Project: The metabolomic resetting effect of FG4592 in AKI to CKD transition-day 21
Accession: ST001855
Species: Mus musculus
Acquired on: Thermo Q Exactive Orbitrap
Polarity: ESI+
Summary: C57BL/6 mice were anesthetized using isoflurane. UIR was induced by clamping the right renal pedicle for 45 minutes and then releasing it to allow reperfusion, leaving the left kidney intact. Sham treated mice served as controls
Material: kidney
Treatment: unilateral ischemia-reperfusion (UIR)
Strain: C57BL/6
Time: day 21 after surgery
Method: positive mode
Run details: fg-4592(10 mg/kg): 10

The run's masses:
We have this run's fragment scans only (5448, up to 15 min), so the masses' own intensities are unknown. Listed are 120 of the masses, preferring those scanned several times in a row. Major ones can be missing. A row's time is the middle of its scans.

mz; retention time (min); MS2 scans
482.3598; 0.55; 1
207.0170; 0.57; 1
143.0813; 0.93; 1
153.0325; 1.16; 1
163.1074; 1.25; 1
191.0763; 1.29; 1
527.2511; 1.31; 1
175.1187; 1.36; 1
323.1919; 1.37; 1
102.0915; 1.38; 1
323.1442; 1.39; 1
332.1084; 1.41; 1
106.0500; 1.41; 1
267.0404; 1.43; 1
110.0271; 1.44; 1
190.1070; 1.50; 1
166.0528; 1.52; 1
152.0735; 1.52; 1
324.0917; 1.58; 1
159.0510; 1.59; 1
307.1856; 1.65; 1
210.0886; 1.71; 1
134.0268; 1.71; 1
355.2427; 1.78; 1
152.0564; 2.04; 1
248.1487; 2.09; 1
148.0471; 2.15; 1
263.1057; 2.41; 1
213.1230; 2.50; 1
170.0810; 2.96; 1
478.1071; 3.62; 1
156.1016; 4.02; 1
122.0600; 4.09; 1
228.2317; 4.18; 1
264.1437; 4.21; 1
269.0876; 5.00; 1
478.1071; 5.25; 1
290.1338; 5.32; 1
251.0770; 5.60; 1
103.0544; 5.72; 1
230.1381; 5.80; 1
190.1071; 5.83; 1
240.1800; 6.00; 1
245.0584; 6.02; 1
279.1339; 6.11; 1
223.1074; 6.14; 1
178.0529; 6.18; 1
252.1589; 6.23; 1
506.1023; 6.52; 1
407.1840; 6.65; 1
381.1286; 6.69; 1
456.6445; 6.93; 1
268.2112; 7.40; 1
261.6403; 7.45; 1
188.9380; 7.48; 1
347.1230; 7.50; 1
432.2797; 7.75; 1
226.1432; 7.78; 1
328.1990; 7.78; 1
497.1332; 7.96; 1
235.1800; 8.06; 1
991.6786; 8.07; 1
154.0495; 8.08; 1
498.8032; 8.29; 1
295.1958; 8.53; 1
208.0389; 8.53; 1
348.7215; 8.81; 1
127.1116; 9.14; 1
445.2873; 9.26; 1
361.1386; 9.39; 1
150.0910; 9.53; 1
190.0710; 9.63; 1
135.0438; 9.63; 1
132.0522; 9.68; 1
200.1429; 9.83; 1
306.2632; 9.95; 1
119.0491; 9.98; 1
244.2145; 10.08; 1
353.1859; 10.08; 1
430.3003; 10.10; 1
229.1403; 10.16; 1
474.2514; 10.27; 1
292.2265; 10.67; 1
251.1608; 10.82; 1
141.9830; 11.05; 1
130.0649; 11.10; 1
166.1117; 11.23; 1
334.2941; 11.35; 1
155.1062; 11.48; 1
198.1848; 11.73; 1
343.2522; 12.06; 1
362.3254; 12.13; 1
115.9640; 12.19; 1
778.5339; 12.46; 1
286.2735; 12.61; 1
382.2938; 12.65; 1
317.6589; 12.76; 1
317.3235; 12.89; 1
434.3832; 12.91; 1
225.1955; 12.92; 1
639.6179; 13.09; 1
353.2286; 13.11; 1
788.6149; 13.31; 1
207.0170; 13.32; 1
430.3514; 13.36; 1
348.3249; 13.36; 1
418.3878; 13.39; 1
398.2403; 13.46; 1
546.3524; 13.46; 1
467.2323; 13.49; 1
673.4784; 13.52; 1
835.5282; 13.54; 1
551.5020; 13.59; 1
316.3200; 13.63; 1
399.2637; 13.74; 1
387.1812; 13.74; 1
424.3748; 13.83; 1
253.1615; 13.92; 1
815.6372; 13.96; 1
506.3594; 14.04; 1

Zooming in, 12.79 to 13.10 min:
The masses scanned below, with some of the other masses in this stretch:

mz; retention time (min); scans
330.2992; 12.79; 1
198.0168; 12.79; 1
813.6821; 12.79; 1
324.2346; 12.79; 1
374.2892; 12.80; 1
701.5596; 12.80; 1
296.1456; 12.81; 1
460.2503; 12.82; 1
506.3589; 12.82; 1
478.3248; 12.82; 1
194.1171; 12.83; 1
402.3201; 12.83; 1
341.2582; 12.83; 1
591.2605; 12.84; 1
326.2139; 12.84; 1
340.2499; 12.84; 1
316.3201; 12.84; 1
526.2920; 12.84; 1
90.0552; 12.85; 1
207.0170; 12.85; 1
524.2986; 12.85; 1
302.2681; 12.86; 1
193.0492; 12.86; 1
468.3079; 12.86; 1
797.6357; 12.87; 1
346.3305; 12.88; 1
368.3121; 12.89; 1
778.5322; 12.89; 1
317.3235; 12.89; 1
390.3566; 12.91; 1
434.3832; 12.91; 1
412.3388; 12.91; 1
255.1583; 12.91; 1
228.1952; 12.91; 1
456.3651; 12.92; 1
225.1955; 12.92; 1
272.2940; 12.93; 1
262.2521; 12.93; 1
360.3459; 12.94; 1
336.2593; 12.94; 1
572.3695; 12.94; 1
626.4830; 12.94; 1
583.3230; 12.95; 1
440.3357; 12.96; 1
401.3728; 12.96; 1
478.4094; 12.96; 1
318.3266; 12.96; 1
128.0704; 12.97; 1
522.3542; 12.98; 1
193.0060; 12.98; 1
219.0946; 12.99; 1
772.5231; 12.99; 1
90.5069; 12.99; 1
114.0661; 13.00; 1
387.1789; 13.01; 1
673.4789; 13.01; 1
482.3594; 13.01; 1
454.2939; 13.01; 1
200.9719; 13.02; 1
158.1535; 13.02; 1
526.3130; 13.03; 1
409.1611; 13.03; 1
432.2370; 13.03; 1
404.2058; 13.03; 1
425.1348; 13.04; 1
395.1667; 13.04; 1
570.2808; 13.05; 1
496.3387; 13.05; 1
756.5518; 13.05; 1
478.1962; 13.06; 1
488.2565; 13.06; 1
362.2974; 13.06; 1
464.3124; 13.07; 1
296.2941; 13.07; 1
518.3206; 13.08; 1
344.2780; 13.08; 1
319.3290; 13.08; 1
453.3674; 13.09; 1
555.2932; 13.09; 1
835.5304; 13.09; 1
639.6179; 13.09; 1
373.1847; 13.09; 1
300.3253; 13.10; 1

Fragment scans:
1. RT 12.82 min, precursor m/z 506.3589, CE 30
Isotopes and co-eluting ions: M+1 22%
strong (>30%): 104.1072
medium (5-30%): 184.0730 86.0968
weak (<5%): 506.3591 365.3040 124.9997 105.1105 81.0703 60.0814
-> Likely the lipid LPC O-18:2 (C26H52NO6P, [M+H]+). (p = 0.78).
Peak assignments: m/z 86.0968 C5H12N+; m/z 104.1072 C5H14NO+; m/z 184.0730 C5H15NO4P+; m/z 506.3591 precursor

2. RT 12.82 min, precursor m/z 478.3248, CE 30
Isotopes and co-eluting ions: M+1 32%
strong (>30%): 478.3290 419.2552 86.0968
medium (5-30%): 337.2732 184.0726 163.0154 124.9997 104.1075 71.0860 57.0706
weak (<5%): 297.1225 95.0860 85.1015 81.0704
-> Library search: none. No confident formula. By mass alone: 104.1075 C5H14NO+, 86.0968 C5H12N+, 71.0860 C5H11+.

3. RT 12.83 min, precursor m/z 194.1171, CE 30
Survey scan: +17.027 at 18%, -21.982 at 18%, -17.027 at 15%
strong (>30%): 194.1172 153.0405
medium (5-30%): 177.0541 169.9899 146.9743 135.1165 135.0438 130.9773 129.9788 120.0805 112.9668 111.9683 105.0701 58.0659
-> Ion formula probably C11H16NO2+.

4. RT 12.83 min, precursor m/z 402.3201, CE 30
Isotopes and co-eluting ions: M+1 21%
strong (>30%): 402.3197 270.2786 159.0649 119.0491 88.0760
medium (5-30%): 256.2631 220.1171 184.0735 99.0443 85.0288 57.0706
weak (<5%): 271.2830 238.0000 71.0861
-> Ion formula probably C22H44NO5+. (p = 0.81).
Peak assignments: m/z 57.0706 C4H9+; m/z 71.0861 C5H11+; m/z 85.0288 C4H5O2+; m/z 88.0760 C4H10NO+; m/z 99.0443 C5H7O2+; m/z 119.0491 C8H7O+; m/z 159.0649 C7H11O4+; m/z 256.2631 C16H34NO+; m/z 270.2786 C17H36NO+; m/z 402.3197 precursor
Candidates for C22H43NO5 [M+H]+, with the chance of each: CCCCCCCCCCCCCN(CCO)CCOC(=O)CCCC(=O)O (in silico), p=0.10; something else, p=0.90

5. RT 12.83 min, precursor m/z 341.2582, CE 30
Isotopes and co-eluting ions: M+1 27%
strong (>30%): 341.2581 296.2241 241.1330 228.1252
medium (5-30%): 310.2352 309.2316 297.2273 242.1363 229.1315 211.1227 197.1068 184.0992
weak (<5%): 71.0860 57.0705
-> Ion C22H33N2O+, likely [M+H]+ of C22H32N2O; structure open. (p = 0.88).
Peak assignments: m/z 71.0860 C5H11+; m/z 184.0992 C12H12N2+•; m/z 197.1068 C13H13N2+; m/z 211.1227 C14H15N2+; m/z 228.1252 C14H16N2O+•; m/z 241.1330 C15H17N2O+; m/z 341.2581 precursor

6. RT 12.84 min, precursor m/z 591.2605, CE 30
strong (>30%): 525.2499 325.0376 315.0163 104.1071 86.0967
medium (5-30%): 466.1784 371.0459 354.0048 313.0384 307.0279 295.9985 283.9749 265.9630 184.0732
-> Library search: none. No confident formula. By mass alone: 104.1071 C5H14NO+, 86.0967 C5H12N+. Possible markers: 104.1071 (choline).

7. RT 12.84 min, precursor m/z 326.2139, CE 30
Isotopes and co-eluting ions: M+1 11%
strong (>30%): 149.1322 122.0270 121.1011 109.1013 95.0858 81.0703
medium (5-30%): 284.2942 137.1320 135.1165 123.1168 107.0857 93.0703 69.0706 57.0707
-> Likely S-farnesylcysteine, CC(C)=CCCC(C)=CCCC(C)=CCSCC(N)C(=O)O (C18H31NO2S, [M+H]+). (p = 0.70). Class: Prenol lipids.
Peak assignments: m/z 57.0707 C4H9+; m/z 69.0706 C5H9+; m/z 81.0703 C6H9+; m/z 93.0703 C7H9+; m/z 95.0858 C7H11+; m/z 107.0857 C8H11+; m/z 109.1013 C8H13+; m/z 121.1011 C9H13+; m/z 122.0270 C3H8NO2S+; m/z 123.1168 C9H15+; m/z 135.1165 C10H15+; m/z 137.1320 C10H17+; m/z 149.1322 C11H17+
Candidates for C18H31NO2S [M+H]+, with the chance of each: S-farnesylcysteine, CC(C)=CCCC(C)=CCCC(C)=CCSCC(N)C(=O)O, p=0.70; CC(C)=CCCC(C)=CCCC(C)=CCNC(CS)C(=O)O, p=0.08; something else, p=0.22

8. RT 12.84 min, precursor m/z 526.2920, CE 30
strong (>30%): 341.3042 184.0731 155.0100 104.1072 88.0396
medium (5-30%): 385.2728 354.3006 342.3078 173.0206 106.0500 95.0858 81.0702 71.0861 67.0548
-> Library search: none. No confident formula. By mass alone: 106.0500 C3H8NO3+, 104.1072 C5H14NO+, 95.0858 C7H11+, 88.0396 C3H6NO2+, 81.0702 C6H9+, 71.0861 C5H11+, 67.0548 C5H7+. Possible markers: 104.1072 (choline). The spectrum may be mixed.

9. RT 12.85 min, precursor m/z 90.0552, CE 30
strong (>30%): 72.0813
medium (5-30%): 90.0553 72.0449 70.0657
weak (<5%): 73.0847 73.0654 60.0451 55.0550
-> The ion is C3H8NO2+. Much of the strong signal is not assigned to this ion. The spectrum may be mixed.

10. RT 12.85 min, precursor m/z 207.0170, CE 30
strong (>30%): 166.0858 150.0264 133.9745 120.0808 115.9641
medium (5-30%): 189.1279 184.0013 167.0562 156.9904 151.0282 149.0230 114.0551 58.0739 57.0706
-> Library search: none. No confident formula. By mass alone: 114.0551 C5H8NO2+.

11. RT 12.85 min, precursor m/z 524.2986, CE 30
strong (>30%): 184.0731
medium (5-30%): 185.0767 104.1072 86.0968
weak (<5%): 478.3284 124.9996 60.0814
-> A weak lead: PC 16:1;O, C24H46NO9P, [M+H]+. (p = 0.69) The spectrum may be mixed.
Peak assignments: m/z 86.0968 C5H12N+; m/z 104.1072 C5H14NO+; m/z 184.0731 C5H15NO4P+

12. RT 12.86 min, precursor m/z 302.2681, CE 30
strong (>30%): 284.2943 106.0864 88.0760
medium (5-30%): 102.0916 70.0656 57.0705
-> Ion C17H36NO3+, likely [M+H]+ of C17H35NO3; structure open. (p = 0.75) The spectrum may be mixed.
Peak assignments: m/z 57.0705 C4H9+; m/z 70.0656 C4H8N+; m/z 88.0760 C4H10NO+; m/z 102.0916 C5H12NO+; m/z 106.0864 C4H12NO2+

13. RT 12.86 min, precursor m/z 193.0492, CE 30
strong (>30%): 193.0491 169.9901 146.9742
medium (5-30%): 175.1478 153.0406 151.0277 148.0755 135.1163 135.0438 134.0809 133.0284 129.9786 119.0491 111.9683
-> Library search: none. No confident formula. The spectrum may be mixed.

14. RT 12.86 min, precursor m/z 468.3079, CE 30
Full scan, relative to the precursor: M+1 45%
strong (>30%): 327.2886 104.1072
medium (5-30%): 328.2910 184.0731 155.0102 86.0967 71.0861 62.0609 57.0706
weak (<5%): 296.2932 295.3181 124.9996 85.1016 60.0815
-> The ion is C22H47NO7P+. (p = 0.96). Class: Glycerophospholipids. This scan alone may not settle the call.
Peak assignments: m/z 57.0706 C4H9+; m/z 62.0609 C2H8NO+; m/z 71.0861 C5H11+; m/z 85.1016 C6H13+; m/z 86.0967 C5H12N+; m/z 104.1072 C5H14NO+; m/z 124.9996 C2H6O4P+; m/z 155.0102 C3H8O5P+; m/z 184.0731 C5H15NO4P+

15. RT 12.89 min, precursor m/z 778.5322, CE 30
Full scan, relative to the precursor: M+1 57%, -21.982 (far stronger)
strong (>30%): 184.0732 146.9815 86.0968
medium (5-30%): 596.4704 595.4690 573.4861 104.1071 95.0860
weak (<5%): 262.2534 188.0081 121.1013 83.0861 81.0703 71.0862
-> Ion C42H78NNaO8P+, likely [M+Na]+ of C42H78NO8P; structure open. (p = 0.92). Class: Glycerophospholipids.
Peak assignments: m/z 71.0862 C5H11+; m/z 86.0968 C5H12N+; m/z 95.0860 C7H11+; m/z 104.1071 C5H14NO+; m/z 146.9815 C2H5NaO4P+; m/z 573.4861 C35H66NaO4+

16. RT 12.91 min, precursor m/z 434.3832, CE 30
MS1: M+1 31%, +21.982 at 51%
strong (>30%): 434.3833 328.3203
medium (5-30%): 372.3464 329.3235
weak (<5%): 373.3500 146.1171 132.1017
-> Ion C24H52NO5+, likely [M+H]+ of C24H51NO5; structure open. (p = 0.96). Class: Organonitrogen compounds.
Peak assignments: m/z 328.3203 C20H42NO2+; m/z 434.3833 precursor
Candidates for C24H51NO5 [M+H]+, with the chance of each: CCCCCCCCCCCCCCN(CCOCCO)CCOCCOCCO (in silico), p=0.21; something else, p=0.79

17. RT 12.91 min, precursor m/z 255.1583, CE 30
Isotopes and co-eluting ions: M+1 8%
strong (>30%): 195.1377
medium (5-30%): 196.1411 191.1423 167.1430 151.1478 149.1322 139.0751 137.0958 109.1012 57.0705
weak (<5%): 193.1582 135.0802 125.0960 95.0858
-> Ion C14H23O4+, likely [M+H]+ of C14H22O4; structure open. (p = 0.91).
Peak assignments: m/z 57.0705 C4H9+; m/z 109.1012 C8H13+; m/z 137.0958 C9H13O+; m/z 139.0751 C8H11O2+; m/z 149.1322 C11H17+; m/z 151.1478 C11H19+; m/z 167.1430 C11H19O+ (loss of C3H4O3); m/z 191.1423 C13H19O+ (loss of CH2O2 + H2O); m/z 193.1582 C13H21O+ (loss of CH2O3); m/z 195.1377 C12H19O2+ (loss of C2H4O2)

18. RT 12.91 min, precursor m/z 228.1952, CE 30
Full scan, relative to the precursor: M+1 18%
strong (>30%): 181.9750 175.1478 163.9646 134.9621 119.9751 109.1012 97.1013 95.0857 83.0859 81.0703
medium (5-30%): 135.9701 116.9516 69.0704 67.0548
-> The ion is C13H26NO2+. (p = 0.99).
Peak assignments: m/z 67.0548 C5H7+; m/z 69.0704 C5H9+; m/z 81.0703 C6H9+; m/z 83.0859 C6H11+; m/z 95.0857 C7H11+; m/z 97.1013 C7H13+; m/z 109.1012 C8H13+; m/z 175.1478 C13H19+ (loss of 2 H2O + NH3)

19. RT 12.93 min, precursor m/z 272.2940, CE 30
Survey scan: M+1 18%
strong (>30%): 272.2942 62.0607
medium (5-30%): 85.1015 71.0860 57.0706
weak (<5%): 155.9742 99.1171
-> Ion C17H38NO+, likely [M+H]+ of C17H37NO; structure open. (p = 0.99).
Peak assignments: m/z 57.0706 C4H9+; m/z 62.0607 C2H8NO+; m/z 71.0860 C5H11+; m/z 85.1015 C6H13+; m/z 272.2942 precursor
Candidates for C17H37NO [M+H]+, with the chance of each: CCCCCCCCCCCCCC(C)NCCO (in silico), p=0.12; 2-pentadecoxyethanamine, CCCCCCCCCCCCCCCOCCN, p=0.10; something else, p=0.78

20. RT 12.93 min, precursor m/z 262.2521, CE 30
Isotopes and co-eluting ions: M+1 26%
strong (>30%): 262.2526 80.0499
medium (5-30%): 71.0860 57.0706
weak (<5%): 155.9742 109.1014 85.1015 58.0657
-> The ion is C18H32N+. (p = 1.00). Class: Pyridines and derivatives.
Peak assignments: m/z 57.0706 C4H9+; m/z 58.0657 C3H8N+; m/z 71.0860 C5H11+; m/z 80.0499 C5H6N+; m/z 85.1015 C6H13+; m/z 262.2526 precursor

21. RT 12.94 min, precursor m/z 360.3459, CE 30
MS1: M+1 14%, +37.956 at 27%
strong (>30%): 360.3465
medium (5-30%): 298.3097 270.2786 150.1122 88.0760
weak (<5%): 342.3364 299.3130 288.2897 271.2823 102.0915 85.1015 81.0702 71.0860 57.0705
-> The ion is C21H46NO3+. (p = 0.90).
Peak assignments: m/z 57.0705 C4H9+; m/z 71.0860 C5H11+; m/z 81.0702 C6H9+; m/z 85.1015 C6H13+; m/z 88.0760 C4H10NO+; m/z 102.0915 C5H12NO+; m/z 150.1122 C6H16NO3+; m/z 270.2786 C17H36NO+ (loss of C4H10O2); m/z 288.2897 C17H38NO2+ (loss of C4H8O); m/z 342.3364 C21H44NO2+ (loss of H2O); m/z 360.3465 precursor
Candidates for C21H45NO3 [M+H]+, with the chance of each: CCCCCCCCCCCCCCCN(CCO)CCOCCO (in silico), p=0.14; something else, p=0.86

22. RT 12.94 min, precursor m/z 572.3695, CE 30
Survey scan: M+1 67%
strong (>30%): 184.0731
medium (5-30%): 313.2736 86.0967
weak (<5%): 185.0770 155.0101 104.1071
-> [M+H]+ of LPC 22:4, C30H54NO7P (rule-based lipid annotation).
Peak assignments: m/z 86.0967 C5H12N+; m/z 184.0731 C5H15NO4P+; m/z 313.2736 C19H37O3+

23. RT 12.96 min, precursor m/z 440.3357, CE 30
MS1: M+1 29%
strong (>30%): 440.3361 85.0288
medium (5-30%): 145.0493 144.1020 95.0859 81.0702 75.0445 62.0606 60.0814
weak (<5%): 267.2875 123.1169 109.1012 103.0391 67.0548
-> [M+H]+ of CAR 18:2;O, C25H45NO5 (rule-based lipid annotation).
Peak assignments: m/z 60.0814 C3H10N+; m/z 62.0606 C2H8NO+; m/z 75.0445 C3H7O2+; m/z 81.0702 C6H9+; m/z 85.0288 C4H5O2+; m/z 95.0859 C7H11+; m/z 103.0391 C4H7O3+; m/z 109.1012 C8H13+; m/z 144.1020 C7H14NO2+; m/z 145.0493 C6H9O4+; m/z 440.3361 precursor

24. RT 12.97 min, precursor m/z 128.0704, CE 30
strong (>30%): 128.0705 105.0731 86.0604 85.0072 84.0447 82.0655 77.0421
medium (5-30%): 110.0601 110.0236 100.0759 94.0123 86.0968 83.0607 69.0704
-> The ion is C6H10NO2+. (p = 0.99).
Peak assignments: m/z 69.0704 C5H9+ (loss of CHNO2); m/z 82.0655 C5H8N+ (loss of CH2O2); m/z 84.0447 C4H6NO+ (loss of C2H4O); m/z 86.0604 C4H8NO+ (loss of C2H2O); m/z 100.0759 C5H10NO+ (loss of CO); m/z 110.0601 C6H8NO+ (loss of H2O); m/z 128.0705 precursor

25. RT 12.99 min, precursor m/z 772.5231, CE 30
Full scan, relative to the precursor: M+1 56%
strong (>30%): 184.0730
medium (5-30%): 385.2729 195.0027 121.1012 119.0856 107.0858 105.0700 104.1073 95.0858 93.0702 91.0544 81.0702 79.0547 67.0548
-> Ion formula probably C45H75NO7P+. (p = 0.87). Class: Glycerophospholipids. This scan alone may not settle the call.
Peak assignments: m/z 67.0548 C5H7+; m/z 79.0547 C6H7+; m/z 81.0702 C6H9+; m/z 91.0544 C7H7+; m/z 93.0702 C7H9+; m/z 95.0858 C7H11+; m/z 104.1073 C5H14NO+; m/z 105.0700 C8H9+; m/z 107.0858 C8H11+; m/z 119.0856 C9H11+; m/z 121.1012 C9H13+; m/z 184.0730 C5H15NO4P+; m/z 385.2729 C18H42O6P+

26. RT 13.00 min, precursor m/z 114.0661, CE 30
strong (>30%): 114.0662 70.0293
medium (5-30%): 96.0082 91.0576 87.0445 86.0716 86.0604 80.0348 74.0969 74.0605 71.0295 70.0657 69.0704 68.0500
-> Ion formula probably C4H8N3O+. This spectrum alone may not be enough to confirm it. The spectrum may be mixed.

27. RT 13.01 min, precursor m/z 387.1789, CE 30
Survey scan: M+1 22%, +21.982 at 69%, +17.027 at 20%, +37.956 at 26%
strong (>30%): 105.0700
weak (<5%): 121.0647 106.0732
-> [M+H]+ of C22H26O6; best candidate, uncertain: Cc1ccc(C2OC3COC(c4ccc(C)cc4)OC3C(C(O)CO)O2)cc1. (p = 0.51).
Peak assignments: m/z 105.0700 C8H9+
Candidates for C22H26O6 [M+H]+, with the chance of each: Cc1ccc(C2OC3COC(c4ccc(C)cc4)OC3C(C(O)CO)O2)cc1, p=0.51; Cc1ccc(C2OCC(C3OC(c4ccc(C)cc4)OC3C(O)CO)O2)cc1, p=0.05; Cc1ccc(C2OCC(C(O)C(O)C3COC(c4ccc(C)cc4)O3)O2)cc1, p=0.04; something else, p=0.40

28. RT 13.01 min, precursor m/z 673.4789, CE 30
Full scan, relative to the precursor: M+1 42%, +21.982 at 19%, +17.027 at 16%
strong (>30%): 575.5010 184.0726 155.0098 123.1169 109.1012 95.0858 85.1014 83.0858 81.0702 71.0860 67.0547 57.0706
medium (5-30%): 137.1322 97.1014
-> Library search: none. No confident formula. By mass alone: 137.1322 C10H17+, 123.1169 C9H15+, 109.1012 C8H13+, 97.1014 C7H13+, 95.0858 C7H11+, 85.1014 C6H13+, 83.0858 C6H11+, 81.0702 C6H9+, 71.0860 C5H11+, 67.0547 C5H7+.

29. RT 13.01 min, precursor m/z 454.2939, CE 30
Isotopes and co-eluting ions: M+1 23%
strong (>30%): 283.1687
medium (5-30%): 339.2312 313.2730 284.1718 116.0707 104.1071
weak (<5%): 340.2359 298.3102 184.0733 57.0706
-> Ion C28H40NO4+; neutral C28H39NO4, RDBE 10; structure open.
Peak assignments: m/z 104.1071 C5H14NO+; m/z 116.0707 C5H10NO2+; m/z 283.1687 C19H23O2+; m/z 339.2312 C23H31O2+

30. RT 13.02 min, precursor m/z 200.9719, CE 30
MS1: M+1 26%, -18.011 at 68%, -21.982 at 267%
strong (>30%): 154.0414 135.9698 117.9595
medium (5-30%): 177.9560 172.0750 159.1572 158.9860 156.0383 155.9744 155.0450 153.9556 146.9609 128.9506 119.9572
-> Likely inorganic or metal-containing ion. (p = 0.80)

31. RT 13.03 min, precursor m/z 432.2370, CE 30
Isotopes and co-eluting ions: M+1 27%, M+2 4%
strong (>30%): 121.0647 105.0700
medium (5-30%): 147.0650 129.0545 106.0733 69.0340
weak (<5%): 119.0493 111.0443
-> The ion is C24H34NO6+. (p = 1.00).
Peak assignments: m/z 69.0340 C4H5O+; m/z 105.0700 C8H9+; m/z 121.0647 C8H9O+; m/z 129.0545 C6H9O3+; m/z 147.0650 C6H11O4+

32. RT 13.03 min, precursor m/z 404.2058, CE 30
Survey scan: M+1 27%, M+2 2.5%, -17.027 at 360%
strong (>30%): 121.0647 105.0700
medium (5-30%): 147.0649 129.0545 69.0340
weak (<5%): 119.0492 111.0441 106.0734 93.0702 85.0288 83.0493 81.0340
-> Comes out with scan 27, and the two masses fit one molecule, C22H26O6, as [M+H]+ there and [M+NH4]+ here. The ion is then C22H30NO6+.
Peak assignments: m/z 69.0340 C4H5O+; m/z 105.0700 C8H9+; m/z 111.0441 C6H7O2+; m/z 121.0647 C8H9O+; m/z 129.0545 C6H9O3+; m/z 147.0649 C6H11O4+
Candidates for C22H26O6 [M+NH4]+, with the chance of each: Cc1ccc(C2OC3COC(c4ccc(C)cc4)OC3C(C(O)CO)O2)cc1, p=0.47; Cc1ccc(C2OCC(C(O)C(O)C3COC(c4ccc(C)cc4)O3)O2)cc1, p=0.09; Cc1ccccc1C1OC2COC(c3ccccc3C)OC2C(C(O)CO)O1, p=0.04; Cc1ccc(C2OCC(C3OC(c4ccc(C)cc4)OC3C(O)CO)O2)cc1, p=0.03; something else, p=0.37

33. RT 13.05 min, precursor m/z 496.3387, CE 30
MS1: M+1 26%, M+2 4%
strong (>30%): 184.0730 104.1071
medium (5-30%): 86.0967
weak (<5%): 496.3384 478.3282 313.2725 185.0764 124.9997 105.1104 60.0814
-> LPC 16:0, C24H50NO7P, [M+H]+; lysophosphatidylcholine by its class-specific fragments. Branching and the place of the chain on the backbone are not determined.
Peak assignments: m/z 86.0967 C5H12N+; m/z 104.1071 C5H14NO+; m/z 184.0730 C5H15NO4P+; m/z 496.3384 precursor

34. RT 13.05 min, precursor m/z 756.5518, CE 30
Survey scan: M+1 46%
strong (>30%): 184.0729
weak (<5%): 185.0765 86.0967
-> [M+H]+ of PC 34:3, C42H78NO8P (rule-based lipid annotation).
Peak assignments: m/z 86.0967 C5H12N+; m/z 184.0729 C5H15NO4P+

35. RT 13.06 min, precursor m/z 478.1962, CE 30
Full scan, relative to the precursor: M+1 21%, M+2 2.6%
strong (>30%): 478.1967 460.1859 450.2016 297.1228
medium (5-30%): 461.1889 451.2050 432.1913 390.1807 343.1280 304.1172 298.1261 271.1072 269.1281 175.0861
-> The ion is C26H28N3O6+. (p = 0.91).
Peak assignments: m/z 175.0861 C10H11N2O+; m/z 269.1281 C16H17N2O2+; m/z 271.1072 C15H15N2O3+; m/z 297.1228 C17H17N2O3+; m/z 390.1807 C23H24N3O3+ (loss of C3H4O3); m/z 432.1913 C25H26N3O4+ (loss of CH2O2); m/z 450.2016 C25H28N3O5+ (loss of CO); m/z 460.1859 C26H26N3O5+ (loss of H2O); m/z 478.1967 precursor

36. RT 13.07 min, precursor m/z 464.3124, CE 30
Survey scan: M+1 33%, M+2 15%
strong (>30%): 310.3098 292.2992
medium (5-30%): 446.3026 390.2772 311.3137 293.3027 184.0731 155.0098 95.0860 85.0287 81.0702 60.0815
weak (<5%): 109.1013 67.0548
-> The ion is C23H47NO6P+.

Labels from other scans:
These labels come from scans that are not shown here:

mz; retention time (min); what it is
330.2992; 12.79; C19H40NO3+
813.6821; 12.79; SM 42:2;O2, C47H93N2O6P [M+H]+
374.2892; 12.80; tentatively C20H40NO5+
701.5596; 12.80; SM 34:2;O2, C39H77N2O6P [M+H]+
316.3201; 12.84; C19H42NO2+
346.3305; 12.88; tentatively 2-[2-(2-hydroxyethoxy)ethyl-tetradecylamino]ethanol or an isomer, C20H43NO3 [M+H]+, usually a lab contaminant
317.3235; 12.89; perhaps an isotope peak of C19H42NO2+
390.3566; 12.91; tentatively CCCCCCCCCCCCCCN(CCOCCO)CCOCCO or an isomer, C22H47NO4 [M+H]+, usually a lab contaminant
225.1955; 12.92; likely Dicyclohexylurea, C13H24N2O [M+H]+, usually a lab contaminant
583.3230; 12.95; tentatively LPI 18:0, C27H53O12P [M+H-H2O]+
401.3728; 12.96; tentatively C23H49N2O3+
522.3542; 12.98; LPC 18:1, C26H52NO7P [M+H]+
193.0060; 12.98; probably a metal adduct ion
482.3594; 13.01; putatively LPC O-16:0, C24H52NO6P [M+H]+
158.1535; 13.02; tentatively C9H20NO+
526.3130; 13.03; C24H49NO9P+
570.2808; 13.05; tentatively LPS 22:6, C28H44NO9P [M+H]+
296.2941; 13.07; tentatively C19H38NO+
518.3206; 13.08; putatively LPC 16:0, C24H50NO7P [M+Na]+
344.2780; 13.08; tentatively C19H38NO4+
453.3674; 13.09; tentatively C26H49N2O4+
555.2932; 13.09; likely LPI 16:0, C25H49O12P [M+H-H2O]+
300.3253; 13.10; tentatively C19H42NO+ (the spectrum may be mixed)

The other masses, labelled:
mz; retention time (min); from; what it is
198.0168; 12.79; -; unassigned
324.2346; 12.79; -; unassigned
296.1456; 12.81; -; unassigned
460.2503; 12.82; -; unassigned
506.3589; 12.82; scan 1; likely LPC O-18:2, C26H52NO6P [M+H]+
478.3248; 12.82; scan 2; unassigned
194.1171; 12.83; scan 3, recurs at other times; tentatively C11H16NO2+ (perhaps background, or a peak's tail)
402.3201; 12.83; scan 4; tentatively C22H44NO5+
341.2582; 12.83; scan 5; probably C22H32N2O [M+H]+
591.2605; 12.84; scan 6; unassigned
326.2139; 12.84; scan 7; likely S-farnesylcysteine, C18H31NO2S [M+H]+
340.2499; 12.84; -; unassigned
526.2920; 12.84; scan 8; unassigned
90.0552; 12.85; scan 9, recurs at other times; probably C3H8NO2+ (the spectrum may be mixed) (perhaps background, or a peak's tail)
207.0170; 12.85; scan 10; unassigned
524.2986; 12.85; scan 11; tentatively PC 16:1;O, C24H46NO9P [M+H]+ (the spectrum may be mixed)
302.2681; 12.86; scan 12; probably C17H35NO3 [M+H]+ (the spectrum may be mixed)
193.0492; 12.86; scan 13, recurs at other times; unassigned (perhaps background, or a peak's tail)
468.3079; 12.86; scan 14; probably C22H47NO7P+
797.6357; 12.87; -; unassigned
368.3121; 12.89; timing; probably [M+Na]+ of the molecule that gives 346.3305 (C20H43NO3), usually a lab contaminant
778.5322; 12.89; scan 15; probably C42H78NO8P [M+Na]+
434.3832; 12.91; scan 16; probably C24H51NO5 [M+H]+
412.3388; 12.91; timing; probably [M+Na]+ of the molecule that gives 390.3566 (tentatively CCCCCCCCCCCCCCN(CCOCCO)CCOCCO or an isomer), usually a lab contaminant
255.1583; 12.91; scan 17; probably C14H22O4 [M+H]+
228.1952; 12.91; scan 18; C13H26NO2+
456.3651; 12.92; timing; probably [M+Na]+ of the molecule that gives 434.3832 (C24H51NO5)
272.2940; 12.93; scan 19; probably C17H37NO [M+H]+
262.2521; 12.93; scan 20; C18H32N+
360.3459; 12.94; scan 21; C21H46NO3+
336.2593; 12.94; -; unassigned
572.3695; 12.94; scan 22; LPC 22:4, C30H54NO7P [M+H]+
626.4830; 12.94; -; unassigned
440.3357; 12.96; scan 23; CAR 18:2;O, C25H45NO5 [M+H]+
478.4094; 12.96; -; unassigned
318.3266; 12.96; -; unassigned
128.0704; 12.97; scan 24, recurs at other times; C6H10NO2+ (perhaps background, or a peak's tail)
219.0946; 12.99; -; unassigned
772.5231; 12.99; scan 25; tentatively C45H75NO7P+
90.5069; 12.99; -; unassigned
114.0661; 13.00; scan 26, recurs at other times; tentatively C4H8N3O+ (the spectrum may be mixed) (perhaps background, or a peak's tail)
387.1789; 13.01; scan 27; tentatively Cc1ccc(C2OC3COC(c4ccc(C)cc4)OC3C(C(O)CO)O2)cc1, C22H26O6 [M+H]+
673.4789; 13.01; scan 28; unassigned
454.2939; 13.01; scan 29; C28H40NO4+
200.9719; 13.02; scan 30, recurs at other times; probably an inorganic or metal-containing ion (perhaps background, or a peak's tail)
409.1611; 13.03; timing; probably [M+Na]+ of the molecule that gives 387.1789 (C22H26O6)
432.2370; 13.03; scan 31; C24H34NO6+
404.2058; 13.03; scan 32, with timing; probably [M+NH4]+ of the molecule that gives 387.1789 (C22H26O6)
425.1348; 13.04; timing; probably [M+K]+ of the molecule that gives 387.1789 (C22H26O6)
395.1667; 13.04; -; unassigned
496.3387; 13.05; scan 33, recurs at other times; LPC 16:0, C24H50NO7P [M+H]+ (perhaps background, or a peak's tail)
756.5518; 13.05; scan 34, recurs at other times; PC 34:3, C42H78NO8P [M+H]+ (perhaps background, or a peak's tail)
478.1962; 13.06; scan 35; C26H28N3O6+
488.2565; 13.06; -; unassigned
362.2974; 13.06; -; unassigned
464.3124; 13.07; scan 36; probably C23H47NO6P+
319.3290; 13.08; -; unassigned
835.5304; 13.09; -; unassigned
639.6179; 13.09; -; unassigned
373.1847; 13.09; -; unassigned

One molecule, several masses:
- At 12.88 min, 2 masses probably come from one molecule, tentatively 2-[2-(2-hydroxyethoxy)ethyl-tetradecylamino]ethanol or an isomer (C20H43NO3), usually a lab contaminant: 346.3305 [M+H]+ and 368.3121 [M+Na]+.
- At 12.91 min, 2 masses probably come from one molecule, tentatively CCCCCCCCCCCCCCN(CCOCCO)CCOCCO or an isomer (C22H47NO4), usually a lab contaminant: 390.3566 [M+H]+ and 412.3388 [M+Na]+.
- At 12.91 min, 2 masses probably come from one molecule, C24H51NO5: 434.3832 [M+H]+ and 456.3651 [M+Na]+.
- At 13.01 min, 4 masses probably come from one molecule, tentatively Cc1ccc(C2OC3COC(c4ccc(C)cc4)OC3C(C(O)CO)O2)cc1 (C22H26O6): 387.1789 [M+H]+, 409.1611 [M+Na]+, 404.2058 [M+NH4]+ and 425.1348 [M+K]+.